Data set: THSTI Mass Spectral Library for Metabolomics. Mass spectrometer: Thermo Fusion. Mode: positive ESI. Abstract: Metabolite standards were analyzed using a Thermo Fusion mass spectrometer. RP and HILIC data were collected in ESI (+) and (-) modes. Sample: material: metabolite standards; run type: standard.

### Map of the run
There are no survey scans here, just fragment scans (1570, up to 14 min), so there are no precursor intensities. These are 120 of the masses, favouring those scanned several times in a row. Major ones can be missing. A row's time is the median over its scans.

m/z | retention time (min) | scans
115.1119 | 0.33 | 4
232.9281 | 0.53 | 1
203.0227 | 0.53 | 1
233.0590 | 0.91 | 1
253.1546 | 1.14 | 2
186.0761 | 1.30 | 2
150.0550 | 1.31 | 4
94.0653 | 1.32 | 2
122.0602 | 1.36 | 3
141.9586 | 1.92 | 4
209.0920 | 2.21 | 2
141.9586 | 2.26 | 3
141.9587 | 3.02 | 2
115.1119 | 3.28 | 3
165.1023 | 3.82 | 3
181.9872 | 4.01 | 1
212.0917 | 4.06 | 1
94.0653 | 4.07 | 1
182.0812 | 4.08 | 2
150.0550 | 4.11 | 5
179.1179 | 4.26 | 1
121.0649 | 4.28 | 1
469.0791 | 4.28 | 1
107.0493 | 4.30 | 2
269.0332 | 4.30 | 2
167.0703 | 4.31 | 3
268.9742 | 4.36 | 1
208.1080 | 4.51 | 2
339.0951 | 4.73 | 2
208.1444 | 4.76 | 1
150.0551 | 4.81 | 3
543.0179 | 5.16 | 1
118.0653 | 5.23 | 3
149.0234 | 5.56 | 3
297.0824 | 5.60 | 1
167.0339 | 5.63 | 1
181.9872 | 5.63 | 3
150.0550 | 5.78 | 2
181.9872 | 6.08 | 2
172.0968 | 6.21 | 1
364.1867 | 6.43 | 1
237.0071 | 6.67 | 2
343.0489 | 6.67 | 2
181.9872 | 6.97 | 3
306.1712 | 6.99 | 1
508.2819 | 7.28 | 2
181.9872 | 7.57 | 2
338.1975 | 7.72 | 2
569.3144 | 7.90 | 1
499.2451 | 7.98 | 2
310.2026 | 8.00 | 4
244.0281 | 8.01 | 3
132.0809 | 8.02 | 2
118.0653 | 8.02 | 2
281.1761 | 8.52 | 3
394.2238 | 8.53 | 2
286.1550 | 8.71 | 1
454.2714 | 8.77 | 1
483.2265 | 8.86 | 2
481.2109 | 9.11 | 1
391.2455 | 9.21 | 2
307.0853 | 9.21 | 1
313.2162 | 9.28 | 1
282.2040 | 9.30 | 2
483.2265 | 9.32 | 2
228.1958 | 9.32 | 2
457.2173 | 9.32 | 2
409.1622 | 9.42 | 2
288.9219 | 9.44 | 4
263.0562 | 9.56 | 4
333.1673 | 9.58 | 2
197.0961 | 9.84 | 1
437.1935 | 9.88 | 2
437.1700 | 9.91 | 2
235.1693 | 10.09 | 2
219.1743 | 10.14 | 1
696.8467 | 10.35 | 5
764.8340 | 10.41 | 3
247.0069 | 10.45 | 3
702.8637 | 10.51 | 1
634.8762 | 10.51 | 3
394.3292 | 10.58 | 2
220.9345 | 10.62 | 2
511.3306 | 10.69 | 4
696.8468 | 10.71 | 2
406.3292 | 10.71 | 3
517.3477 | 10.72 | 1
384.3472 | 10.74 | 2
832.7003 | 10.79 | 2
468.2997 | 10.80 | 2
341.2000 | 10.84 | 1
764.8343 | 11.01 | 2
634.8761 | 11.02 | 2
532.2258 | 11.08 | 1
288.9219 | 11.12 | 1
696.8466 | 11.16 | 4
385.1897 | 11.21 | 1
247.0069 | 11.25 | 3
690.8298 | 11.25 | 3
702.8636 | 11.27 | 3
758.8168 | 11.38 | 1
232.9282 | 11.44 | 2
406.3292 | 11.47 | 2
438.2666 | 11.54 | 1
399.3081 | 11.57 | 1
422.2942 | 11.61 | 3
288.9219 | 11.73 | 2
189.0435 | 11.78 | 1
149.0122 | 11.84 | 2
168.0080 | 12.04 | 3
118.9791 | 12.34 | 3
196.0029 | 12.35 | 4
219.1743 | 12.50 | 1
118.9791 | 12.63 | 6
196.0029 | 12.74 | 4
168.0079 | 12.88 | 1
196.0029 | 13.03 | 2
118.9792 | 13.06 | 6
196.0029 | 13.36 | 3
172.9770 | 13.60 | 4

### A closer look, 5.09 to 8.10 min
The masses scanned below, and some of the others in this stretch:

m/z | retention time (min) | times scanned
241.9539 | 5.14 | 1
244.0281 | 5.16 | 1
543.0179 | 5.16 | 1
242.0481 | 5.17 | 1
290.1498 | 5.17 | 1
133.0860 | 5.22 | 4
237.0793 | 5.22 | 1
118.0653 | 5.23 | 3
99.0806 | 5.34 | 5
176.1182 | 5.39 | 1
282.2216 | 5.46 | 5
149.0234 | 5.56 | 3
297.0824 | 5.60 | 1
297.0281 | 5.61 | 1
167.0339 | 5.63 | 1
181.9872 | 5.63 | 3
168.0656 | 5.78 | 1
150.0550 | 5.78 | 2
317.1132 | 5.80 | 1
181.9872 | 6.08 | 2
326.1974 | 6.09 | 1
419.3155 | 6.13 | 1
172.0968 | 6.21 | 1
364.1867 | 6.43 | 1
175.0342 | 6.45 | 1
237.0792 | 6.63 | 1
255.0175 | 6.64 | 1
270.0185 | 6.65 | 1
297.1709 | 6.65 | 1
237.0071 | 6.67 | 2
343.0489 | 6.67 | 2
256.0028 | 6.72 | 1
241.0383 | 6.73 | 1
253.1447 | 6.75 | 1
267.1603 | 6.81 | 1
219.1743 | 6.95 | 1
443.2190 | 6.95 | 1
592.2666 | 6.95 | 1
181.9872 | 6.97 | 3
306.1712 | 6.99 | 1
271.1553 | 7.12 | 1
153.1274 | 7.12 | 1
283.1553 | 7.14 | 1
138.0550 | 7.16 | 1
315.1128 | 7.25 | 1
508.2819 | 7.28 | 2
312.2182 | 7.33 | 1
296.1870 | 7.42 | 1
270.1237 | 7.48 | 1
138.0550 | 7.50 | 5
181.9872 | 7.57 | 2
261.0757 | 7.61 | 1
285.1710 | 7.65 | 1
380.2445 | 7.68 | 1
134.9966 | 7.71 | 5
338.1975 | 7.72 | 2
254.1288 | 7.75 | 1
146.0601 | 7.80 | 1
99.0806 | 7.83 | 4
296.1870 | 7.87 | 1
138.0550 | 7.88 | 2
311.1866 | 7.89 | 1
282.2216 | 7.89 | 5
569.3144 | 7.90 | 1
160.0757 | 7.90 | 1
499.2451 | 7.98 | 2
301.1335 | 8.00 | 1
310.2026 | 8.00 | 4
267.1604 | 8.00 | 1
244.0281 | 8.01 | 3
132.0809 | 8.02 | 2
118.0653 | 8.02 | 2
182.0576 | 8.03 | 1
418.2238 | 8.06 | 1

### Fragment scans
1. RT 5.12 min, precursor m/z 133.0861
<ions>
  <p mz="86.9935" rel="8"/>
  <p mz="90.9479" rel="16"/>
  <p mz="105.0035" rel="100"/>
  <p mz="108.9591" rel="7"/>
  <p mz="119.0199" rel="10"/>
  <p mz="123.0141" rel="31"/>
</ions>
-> Tentative composition C6H13O3+. Some main peaks are unassigned, so the spectrum may be mixed.

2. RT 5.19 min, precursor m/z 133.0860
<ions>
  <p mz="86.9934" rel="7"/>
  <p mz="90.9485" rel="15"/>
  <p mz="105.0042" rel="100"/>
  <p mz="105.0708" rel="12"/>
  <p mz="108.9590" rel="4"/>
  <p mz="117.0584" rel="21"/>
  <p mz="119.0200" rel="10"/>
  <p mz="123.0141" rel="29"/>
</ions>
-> Tentative composition C6H13O3+. Some main peaks are unassigned, so the spectrum may be mixed.

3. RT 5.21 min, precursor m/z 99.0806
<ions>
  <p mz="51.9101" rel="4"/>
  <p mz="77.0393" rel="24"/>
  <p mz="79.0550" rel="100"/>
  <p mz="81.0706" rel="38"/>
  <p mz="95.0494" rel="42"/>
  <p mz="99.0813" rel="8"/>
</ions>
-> Ion C6H11O+, likely [M+H]+ of C6H10O; structure open.

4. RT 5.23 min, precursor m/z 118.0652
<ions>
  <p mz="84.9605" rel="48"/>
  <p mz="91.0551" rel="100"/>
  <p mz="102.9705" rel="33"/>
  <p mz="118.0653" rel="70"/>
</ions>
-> Composition C8H8N+; not identified further. Possibly formed in the source. (p = 1.00).
Peaks: 91.0551 = C7H7+; 118.0653 = C8H8N+ precursor

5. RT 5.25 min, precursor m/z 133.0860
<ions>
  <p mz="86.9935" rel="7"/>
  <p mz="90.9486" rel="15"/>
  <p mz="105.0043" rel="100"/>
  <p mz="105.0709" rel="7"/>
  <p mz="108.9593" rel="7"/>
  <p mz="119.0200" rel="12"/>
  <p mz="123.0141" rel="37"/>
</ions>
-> Tentative composition C6H13O3+. Some main peaks are unassigned, so the spectrum may be mixed.

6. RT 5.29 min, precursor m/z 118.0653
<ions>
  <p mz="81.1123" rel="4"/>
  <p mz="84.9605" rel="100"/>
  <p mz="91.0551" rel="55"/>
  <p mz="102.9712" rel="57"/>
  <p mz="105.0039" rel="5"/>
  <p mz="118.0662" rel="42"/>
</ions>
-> Composition C8H8N+; not identified further. This scan alone may not settle the call. Some main peaks are unassigned, so the spectrum may be mixed.

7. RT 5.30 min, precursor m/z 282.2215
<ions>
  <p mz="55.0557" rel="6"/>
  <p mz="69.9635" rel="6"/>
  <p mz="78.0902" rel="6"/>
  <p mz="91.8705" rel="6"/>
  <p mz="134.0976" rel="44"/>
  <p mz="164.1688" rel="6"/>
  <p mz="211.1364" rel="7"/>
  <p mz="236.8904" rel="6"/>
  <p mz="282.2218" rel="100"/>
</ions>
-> Ion C20H28N+, likely [M+H]+ of C20H27N; structure open. (p = 0.83).
Structure candidates for C20H27N [M+H]+, most likely first: DBDPA, CC(C)(C)c1ccc(Nc2ccc(C(C)(C)C)cc2)cc1: 30%; none of these: 70%
Peaks: 134.0976 = C9H12N+; 211.1364 = C15H17N+•; 282.2218 = C20H28N+ precursor

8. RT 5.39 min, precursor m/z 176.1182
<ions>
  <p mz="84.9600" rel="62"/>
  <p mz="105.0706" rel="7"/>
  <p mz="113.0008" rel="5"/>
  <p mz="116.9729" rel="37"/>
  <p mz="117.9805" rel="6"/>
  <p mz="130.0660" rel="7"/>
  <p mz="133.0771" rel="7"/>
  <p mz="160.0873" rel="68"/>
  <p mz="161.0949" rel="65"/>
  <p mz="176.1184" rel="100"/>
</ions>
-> Ion C10H14N3+, likely [M+H]+ of C10H13N3; structure open. (p = 0.94).
Peaks: 105.0706 = C8H9+; 130.0660 = C9H8N+; 133.0771 = C8H9N2+; 160.0873 = C9H10N3+; 161.0949 = C9H11N3+•; 176.1184 = C10H14N3+ precursor

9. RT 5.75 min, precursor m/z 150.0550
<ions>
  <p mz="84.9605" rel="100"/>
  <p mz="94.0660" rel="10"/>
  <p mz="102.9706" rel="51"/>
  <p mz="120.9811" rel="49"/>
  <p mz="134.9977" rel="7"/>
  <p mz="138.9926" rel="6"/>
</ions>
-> Composition C8H8NO2+; not identified further. Some main peaks are unassigned, so the spectrum may be mixed.

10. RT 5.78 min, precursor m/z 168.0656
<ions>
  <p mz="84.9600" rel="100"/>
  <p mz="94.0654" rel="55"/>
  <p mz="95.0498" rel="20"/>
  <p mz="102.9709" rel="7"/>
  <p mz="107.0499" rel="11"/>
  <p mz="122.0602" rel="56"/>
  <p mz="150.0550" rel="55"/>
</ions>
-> Composition C8H10NO3+; not identified further. Another ion of the same compound would help confirm this. (p = 0.91).
Peaks: 94.0654 = C6H8N+; 95.0498 = C6H7O+; 107.0499 = C7H7O+; 122.0602 = C7H8NO+; 150.0550 = C8H8NO2+

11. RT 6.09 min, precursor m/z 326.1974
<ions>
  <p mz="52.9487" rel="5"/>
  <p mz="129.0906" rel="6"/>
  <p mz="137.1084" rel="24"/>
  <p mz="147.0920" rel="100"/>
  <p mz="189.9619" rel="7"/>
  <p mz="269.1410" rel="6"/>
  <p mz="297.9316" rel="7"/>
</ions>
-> Low-mass fragments fit 147.0920 C9H11N2+. Ranked ion formulas (unconfirmed): C18H24N5O+ 0.24.

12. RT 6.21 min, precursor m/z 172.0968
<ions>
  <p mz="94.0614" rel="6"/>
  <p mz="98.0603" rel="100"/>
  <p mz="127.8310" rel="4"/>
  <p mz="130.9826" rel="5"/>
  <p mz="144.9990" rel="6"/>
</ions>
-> Ion C8H14NO3+, likely [M+H]+ of C8H13NO3; structure open. (p = 0.90).
Peaks: 98.0603 = C5H8NO+

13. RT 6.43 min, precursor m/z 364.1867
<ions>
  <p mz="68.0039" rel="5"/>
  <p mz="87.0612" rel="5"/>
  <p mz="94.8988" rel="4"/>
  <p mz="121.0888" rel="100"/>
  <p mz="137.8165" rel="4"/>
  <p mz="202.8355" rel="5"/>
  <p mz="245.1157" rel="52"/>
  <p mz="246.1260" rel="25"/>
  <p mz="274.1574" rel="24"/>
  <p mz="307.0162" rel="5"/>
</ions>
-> Ranked ion formulas (unconfirmed): C18H26N3O5+ 0.35.

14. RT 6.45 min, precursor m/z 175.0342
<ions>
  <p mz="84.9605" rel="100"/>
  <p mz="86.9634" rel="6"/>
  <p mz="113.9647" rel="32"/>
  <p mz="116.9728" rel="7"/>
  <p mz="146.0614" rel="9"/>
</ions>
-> Reads as inorganic or metal-containing ion. (p = 0.65)

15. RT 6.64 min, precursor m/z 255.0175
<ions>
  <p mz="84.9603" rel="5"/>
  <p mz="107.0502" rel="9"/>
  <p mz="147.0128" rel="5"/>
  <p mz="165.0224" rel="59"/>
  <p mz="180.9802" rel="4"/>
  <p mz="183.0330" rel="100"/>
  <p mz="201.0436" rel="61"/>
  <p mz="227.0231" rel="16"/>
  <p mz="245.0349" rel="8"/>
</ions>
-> Probably not a sample metabolite as such: calcium adduct ion, CaC10H10NO3Na+. (p = 0.53)

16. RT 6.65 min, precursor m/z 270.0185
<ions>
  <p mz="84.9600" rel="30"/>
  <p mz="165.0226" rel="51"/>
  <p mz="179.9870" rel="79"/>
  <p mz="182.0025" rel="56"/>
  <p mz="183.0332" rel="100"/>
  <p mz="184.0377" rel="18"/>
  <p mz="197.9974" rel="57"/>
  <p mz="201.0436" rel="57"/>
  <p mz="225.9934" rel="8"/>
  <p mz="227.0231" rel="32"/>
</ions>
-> Probably not a sample metabolite as such: calcium adduct ion, CaC7H15O6Cl+. (p = 0.62)

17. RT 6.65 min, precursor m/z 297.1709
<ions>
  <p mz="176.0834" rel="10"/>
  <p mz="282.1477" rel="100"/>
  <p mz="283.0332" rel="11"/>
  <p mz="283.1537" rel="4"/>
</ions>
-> Ranked ion formulas (unconfirmed): C17H21N4O+ 0.45.

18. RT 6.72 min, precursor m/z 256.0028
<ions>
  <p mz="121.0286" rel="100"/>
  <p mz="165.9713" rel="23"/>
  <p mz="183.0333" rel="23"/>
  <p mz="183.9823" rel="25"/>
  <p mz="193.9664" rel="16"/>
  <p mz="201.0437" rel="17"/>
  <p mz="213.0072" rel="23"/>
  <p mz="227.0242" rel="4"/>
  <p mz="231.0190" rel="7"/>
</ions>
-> Probably not a sample metabolite as such: calcium adduct ion, CaC6H13O6Cl+. (p = 0.61)

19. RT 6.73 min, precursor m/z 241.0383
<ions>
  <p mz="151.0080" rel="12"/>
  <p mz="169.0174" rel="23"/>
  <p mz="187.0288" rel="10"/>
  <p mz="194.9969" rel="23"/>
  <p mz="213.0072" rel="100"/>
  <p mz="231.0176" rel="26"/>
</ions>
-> Reads as metal adduct ion. (p = 0.73)

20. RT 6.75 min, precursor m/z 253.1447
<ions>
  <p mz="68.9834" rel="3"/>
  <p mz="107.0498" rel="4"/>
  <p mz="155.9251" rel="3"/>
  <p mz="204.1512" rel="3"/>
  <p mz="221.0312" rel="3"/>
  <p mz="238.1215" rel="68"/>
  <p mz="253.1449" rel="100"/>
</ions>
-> [M+H]+ of C15H16N4, probably Neutral Red Base, Cc1cc2nc3ccc(N(C)C)cc3nc2cc1N. (p = 0.70).
Structure candidates for C15H16N4 [M+H]+, most likely first: Neutral Red Base, Cc1cc2nc3ccc(N(C)C)cc3nc2cc1N: 70%; none of these: 30%
Peaks: 238.1215 = C14H14N4+•; 253.1449 = C15H17N4+ precursor

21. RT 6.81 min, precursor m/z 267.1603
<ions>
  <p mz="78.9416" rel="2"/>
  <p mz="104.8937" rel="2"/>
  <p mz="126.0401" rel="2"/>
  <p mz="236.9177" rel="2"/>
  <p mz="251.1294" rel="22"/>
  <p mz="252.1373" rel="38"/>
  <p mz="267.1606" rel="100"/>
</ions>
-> Ion C16H19N4+, likely [M+H]+ of C16H18N4; structure open. (p = 0.87).
Structure candidates for C16H18N4 [M+H]+, most likely first: 2-N,2-N,8-N,8-N-tetramethylphenazine-2,8-diamine, CN(C)c1ccc2nc3ccc(N(C)C)cc3nc2c1: 25%; 4-N,4-N,7-N,7-N-tetramethyl-1,10-phenanthroline-4,7-diamine, CN(C)c1ccnc2c1ccc1c(N(C)C)ccnc12: 5%; none of these: 70%
Peaks: 251.1294 = C15H15N4+; 252.1373 = C15H16N4+•; 267.1606 = C16H19N4+ precursor

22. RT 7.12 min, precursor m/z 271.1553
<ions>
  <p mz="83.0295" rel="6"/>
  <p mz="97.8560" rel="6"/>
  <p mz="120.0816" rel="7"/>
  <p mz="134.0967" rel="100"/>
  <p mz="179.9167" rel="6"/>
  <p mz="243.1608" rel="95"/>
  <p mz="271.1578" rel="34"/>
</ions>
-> Mass differences fit CO to 243.1608. Ranked ion formulas (unconfirmed): C15H19N4O+ 0.87. If right, neutral C15H18N4O, [M+H]+. If C15H19N4O+: assigned product ions: 243.1608 C14H19N4+, 134.0967 C9H12N+, 120.0816 C8H10N+.

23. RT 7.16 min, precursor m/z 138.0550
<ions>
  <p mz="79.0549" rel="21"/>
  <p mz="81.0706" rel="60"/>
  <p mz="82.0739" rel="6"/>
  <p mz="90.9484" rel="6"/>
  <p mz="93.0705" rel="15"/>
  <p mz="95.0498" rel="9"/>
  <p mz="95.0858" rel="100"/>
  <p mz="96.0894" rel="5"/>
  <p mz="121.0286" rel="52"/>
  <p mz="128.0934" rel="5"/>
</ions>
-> Composition C7H8NO2+; not identified further. Some main peaks are unassigned, so the spectrum may be mixed.

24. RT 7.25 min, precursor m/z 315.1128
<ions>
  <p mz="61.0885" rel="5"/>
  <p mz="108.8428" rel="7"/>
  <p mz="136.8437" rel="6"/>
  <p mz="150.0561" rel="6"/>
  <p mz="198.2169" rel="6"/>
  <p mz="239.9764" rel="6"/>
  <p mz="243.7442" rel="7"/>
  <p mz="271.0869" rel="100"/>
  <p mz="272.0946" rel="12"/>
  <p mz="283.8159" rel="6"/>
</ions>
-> Tentative composition C20H15N2O2+. (p = 0.73).
Structure candidates for C20H15N2O2 [M]+, most likely first: COc1ccc2c(c1)n1c(=O)c3cccc4cccc(c43)c1[n+]2C: 20%; none of these: 80%
Peaks: 150.0561 = C8H8NO2+; 271.0869 = C18H11N2O+; 272.0946 = C18H12N2O+•

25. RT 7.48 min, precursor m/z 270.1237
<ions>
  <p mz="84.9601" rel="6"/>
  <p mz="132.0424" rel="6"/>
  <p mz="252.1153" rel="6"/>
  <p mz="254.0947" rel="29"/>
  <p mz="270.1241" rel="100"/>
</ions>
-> Tentative composition C15H16N3O2+.

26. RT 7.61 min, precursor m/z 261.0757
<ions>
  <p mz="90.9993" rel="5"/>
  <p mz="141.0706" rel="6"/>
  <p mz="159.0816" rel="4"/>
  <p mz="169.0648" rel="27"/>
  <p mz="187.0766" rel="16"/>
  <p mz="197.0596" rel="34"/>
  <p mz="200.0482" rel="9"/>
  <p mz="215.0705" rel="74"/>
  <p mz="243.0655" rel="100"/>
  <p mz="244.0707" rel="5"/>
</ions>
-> Ion C14H13O5+, likely [M+H]+ of C14H12O5; structure open. (p = 0.84).
Structure candidates for C14H12O5 [M+H]+, most likely first: O=C1CC(O)Cc2cc3cc(O)cc(O)c3c(O)c21 (in silico): 15%; CC1Cc2cc3cc(O)cc(O)c3c(O)c2C(=O)O1: 6%; Lambertellol A, CC1=CC2(CC(=O)c3c(O)cccc3C2O)OC1=O: 4%; none of these: 75%
Peaks: 141.0706 = C11H9+; 159.0816 = C11H11O+; 169.0648 = C12H9O+; 187.0766 = C12H11O2+; 197.0596 = C13H9O2+; 215.0705 = C13H11O3+; 243.0655 = C14H11O4+

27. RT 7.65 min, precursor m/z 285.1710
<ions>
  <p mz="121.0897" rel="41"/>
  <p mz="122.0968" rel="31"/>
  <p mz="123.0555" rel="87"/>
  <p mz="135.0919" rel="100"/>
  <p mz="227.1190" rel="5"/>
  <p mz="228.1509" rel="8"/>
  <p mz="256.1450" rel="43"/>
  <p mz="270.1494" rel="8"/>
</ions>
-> Ion C16H21N4O+, likely [M+H]+ of C16H20N4O; structure open. (p = 0.71).
Peaks: 121.0897 = C8H11N+•; 122.0968 = C8H12N+; 123.0555 = C6H7N2O+; 135.0919 = C8H11N2+; 227.1190 = C14H15N2O+; 228.1509 = C14H18N3+; 256.1450 = C15H18N3O+

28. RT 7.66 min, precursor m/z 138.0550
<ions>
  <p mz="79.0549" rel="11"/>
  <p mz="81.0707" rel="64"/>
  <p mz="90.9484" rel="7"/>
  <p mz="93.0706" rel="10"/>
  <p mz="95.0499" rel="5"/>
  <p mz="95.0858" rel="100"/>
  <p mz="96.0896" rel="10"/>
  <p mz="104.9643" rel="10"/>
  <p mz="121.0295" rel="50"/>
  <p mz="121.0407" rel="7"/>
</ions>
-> Composition C7H8NO2+; not identified further. Some main peaks are unassigned, so the spectrum may be mixed.

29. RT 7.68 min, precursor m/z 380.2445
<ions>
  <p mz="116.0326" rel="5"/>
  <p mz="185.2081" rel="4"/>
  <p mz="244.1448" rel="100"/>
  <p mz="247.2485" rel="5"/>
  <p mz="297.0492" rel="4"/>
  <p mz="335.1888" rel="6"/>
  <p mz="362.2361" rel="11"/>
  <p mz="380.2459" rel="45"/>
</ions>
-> Tentative composition C22H30N5O+. (p = 0.52).
Peaks: 244.1448 = C14H18N3O+; 362.2361 = C22H28N5+; 380.2459 = C22H30N5O+ precursor

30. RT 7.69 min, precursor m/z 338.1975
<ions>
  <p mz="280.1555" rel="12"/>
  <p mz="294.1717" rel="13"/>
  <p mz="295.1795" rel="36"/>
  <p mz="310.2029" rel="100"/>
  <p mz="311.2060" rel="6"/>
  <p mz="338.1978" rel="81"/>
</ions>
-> Mass differences fit CO to 310.2029. Ranked ion formulas (unconfirmed): C18H28NO5+ 0.28.

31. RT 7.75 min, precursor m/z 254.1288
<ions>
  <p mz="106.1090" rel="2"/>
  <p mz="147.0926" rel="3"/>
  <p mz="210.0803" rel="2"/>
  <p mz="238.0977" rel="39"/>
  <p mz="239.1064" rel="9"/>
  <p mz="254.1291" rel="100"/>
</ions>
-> Ion C15H16N3O+, likely [M+H]+ of C15H15N3O; structure open. (p = 0.91).
Structure candidates for C15H15N3O [M+H]+, most likely first: 2-[4-(dimethylamino)phenyl]-1,3-benzoxazol-5-amine, CN(C)c1ccc(-c2nc3cc(N)ccc3o2)cc1: 12%; none of these: 88%
Peaks: 147.0926 = C9H11N2+; 238.0977 = C14H12N3O+; 239.1064 = C14H13N3O+•; 254.1291 = C15H16N3O+ precursor

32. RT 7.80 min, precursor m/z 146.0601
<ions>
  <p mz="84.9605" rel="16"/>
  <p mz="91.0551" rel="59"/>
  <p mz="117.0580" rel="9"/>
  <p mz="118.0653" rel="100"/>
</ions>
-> Composition C9H8NO+; not identified further. (p = 1.00).
Peaks: 91.0551 = C7H7+; 118.0653 = C8H8N+

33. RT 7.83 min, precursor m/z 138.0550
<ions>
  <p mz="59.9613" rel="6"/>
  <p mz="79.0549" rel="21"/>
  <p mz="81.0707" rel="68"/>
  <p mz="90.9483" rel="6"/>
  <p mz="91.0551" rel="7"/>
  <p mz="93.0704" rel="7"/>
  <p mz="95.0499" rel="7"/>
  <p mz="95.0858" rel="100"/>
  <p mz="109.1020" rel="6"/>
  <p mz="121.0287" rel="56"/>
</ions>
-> Composition C7H8NO2+; not identified further. Some main peaks are unassigned, so the spectrum may be mixed.

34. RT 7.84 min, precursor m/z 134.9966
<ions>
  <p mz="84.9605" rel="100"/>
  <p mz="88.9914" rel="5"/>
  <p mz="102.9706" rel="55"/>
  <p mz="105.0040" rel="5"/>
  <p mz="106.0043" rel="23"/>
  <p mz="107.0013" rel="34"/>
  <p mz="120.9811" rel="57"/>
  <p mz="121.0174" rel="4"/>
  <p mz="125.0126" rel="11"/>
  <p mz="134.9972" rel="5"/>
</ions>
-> Probably not a sample metabolite as such: calcium adduct ion, CaC2H7O4+. (p = 0.91)

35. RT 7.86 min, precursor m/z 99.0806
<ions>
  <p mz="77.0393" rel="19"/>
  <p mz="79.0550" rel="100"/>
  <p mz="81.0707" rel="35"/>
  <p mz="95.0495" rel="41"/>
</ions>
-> Ion C6H11O+, likely [M+H]+ of C6H10O; structure open.

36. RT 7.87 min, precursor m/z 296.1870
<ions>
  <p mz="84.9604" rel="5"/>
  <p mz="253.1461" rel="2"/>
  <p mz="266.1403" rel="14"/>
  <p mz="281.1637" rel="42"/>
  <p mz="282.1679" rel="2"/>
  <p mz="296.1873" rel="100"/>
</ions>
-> Ion C17H22N5+, likely [M+H]+ of C17H21N5; structure open. (p = 0.83).
Peaks: 253.1461 = C15H17N4+; 266.1403 = C15H16N5+; 281.1637 = C16H19N5+•; 296.1873 = C17H22N5+ precursor

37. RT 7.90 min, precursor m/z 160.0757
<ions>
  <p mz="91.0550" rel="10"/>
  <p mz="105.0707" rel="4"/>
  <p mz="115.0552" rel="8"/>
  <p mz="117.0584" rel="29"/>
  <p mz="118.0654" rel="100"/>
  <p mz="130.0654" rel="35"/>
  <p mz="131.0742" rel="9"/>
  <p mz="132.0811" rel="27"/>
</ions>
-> Likely Indole-3-acetaldehyde, O=CCc1c[nH]c2ccccc12 or a close isomer (C10H9NO, [M+H]+). (p = 0.72). Class: Indoles and derivatives.
Structure candidates for C10H9NO [M+H]+, most likely first: Indole-3-acetaldehyde, O=CCc1c[nH]c2ccccc12: 19%; none of these: 81%
Peaks: 91.0550 = C7H7+; 105.0707 = C8H9+; 115.0552 = C9H7+; 117.0584 = C8H7N+•; 118.0654 = C8H8N+; 130.0654 = C9H8N+; 132.0811 = C9H10N+

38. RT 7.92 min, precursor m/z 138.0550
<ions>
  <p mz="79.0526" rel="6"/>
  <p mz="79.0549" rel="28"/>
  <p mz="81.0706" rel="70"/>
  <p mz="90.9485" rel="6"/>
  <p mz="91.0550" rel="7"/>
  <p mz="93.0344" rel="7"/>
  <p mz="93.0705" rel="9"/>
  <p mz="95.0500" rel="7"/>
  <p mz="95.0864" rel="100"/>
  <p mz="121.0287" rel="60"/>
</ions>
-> Composition C7H8NO2+; not identified further. Some main peaks are unassigned, so the spectrum may be mixed.

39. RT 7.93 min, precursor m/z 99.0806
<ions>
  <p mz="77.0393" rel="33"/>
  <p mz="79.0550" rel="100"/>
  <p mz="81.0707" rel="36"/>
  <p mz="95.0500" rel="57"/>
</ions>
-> Ion C6H11O+, likely [M+H]+ of C6H10O; structure open.

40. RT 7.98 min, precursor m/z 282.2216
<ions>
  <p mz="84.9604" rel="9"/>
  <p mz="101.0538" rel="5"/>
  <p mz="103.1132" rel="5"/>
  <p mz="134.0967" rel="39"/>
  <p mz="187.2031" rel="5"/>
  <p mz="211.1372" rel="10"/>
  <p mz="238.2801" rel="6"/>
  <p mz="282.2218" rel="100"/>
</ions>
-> Composition C20H28N+; not identified further. This scan alone may not settle the call.

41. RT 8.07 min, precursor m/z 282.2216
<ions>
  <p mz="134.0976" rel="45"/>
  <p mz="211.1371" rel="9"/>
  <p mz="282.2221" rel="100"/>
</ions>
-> Ion C20H28N+, likely [M+H]+ of C20H27N; structure open. This scan alone may not settle the call. (p = 0.82).
Structure candidates for C20H27N [M+H]+, most likely first: N-phenyl-4-(2,4,4-trimethylpentan-2-yl)aniline, CC(C)(C)CC(C)(C)c1ccc(Nc2ccccc2)cc1: 18%; none of these: 82%
Peaks: 134.0976 = C9H12N+; 211.1371 = C15H17N+•; 282.2221 = C20H28N+ precursor

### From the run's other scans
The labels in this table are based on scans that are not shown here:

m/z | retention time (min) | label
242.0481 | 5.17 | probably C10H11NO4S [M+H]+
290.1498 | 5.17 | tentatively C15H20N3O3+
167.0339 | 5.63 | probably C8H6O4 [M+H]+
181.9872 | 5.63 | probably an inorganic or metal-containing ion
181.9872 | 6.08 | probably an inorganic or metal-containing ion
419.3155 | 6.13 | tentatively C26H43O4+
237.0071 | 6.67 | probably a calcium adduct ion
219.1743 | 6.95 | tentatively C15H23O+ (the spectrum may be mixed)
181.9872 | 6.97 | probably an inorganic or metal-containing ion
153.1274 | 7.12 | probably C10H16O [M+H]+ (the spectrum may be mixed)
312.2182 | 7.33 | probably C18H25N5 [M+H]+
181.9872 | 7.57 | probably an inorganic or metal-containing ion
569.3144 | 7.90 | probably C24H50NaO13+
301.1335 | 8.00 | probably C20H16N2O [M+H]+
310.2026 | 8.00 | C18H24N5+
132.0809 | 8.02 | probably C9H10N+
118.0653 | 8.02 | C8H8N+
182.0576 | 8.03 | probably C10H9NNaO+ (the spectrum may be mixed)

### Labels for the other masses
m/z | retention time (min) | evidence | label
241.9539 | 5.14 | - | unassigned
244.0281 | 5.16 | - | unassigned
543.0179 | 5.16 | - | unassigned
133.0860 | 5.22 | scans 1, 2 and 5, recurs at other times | tentatively C6H13O3+ (the spectrum may be mixed) (perhaps background, or a peak's tail)
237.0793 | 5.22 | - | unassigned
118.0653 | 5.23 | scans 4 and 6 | C8H8N+
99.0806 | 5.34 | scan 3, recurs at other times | probably C6H10O [M+H]+ (perhaps background, or a peak's tail)
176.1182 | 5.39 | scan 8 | probably C10H13N3 [M+H]+
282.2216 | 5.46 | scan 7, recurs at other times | probably C20H27N [M+H]+ (perhaps background, or a peak's tail)
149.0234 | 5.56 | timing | probably [M+H-H2O]+ of the molecule that gives 167.0339 (C8H6O4)
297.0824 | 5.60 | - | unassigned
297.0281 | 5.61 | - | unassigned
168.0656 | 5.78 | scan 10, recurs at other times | probably C8H10NO3+ (perhaps background, or a peak's tail)
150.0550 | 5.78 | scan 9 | probably C8H8NO2+ (the spectrum may be mixed)
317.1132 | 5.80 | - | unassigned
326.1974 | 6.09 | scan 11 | unassigned
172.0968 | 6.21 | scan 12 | probably C8H13NO3 [M+H]+
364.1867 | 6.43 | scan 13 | unassigned
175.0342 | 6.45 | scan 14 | probably an inorganic or metal-containing ion
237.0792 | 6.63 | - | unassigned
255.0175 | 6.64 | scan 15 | probably a calcium adduct ion
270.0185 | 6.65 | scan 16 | probably a calcium adduct ion
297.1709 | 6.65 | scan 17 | unassigned
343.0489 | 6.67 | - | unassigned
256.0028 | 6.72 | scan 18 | probably a calcium adduct ion
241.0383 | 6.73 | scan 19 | probably a metal adduct ion
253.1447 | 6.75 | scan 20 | likely Neutral Red Base, C15H16N4 [M+H]+, usually a lab contaminant
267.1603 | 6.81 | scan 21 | probably C16H18N4 [M+H]+
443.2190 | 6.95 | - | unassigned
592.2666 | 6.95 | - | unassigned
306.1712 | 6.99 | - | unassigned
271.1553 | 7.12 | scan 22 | unassigned
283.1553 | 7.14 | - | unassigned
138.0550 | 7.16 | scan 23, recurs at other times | probably C7H8NO2+ (the spectrum may be mixed) (perhaps background, or a peak's tail)
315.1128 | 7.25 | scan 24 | tentatively C20H15N2O2+
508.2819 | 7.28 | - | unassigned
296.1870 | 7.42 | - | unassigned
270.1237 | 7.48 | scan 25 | tentatively C15H16N3O2+
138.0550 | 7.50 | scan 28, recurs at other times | probably C7H8NO2+ (the spectrum may be mixed) (perhaps background, or a peak's tail)
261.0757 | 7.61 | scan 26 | probably C14H12O5 [M+H]+
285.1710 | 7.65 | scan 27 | probably C16H20N4O [M+H]+
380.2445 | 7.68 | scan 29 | tentatively C22H30N5O+
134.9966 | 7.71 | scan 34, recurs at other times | probably a calcium adduct ion (perhaps background, or a peak's tail)
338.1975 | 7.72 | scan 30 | unassigned
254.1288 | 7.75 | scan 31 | probably C15H15N3O [M+H]+
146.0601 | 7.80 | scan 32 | C9H8NO+
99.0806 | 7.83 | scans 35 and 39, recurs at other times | probably C6H10O [M+H]+ (perhaps background, or a peak's tail)
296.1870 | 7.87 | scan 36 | probably C17H21N5 [M+H]+
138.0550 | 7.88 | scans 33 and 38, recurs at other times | probably C7H8NO2+ (the spectrum may be mixed) (perhaps background, or a peak's tail)
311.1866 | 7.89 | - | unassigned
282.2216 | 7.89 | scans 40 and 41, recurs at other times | probably C20H27N [M+H]+ (perhaps background, or a peak's tail)
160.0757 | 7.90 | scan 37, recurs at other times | likely Indole-3-acetaldehyde or an isomer, C10H9NO [M+H]+ (perhaps background, or a peak's tail)
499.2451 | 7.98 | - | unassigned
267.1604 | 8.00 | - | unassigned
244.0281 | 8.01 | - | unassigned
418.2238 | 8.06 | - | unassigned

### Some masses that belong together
- At 5.63 min, 2 masses probably come from one molecule, C8H6O4: 167.0339 [M+H]+ and 149.0234 [M+H-H2O]+.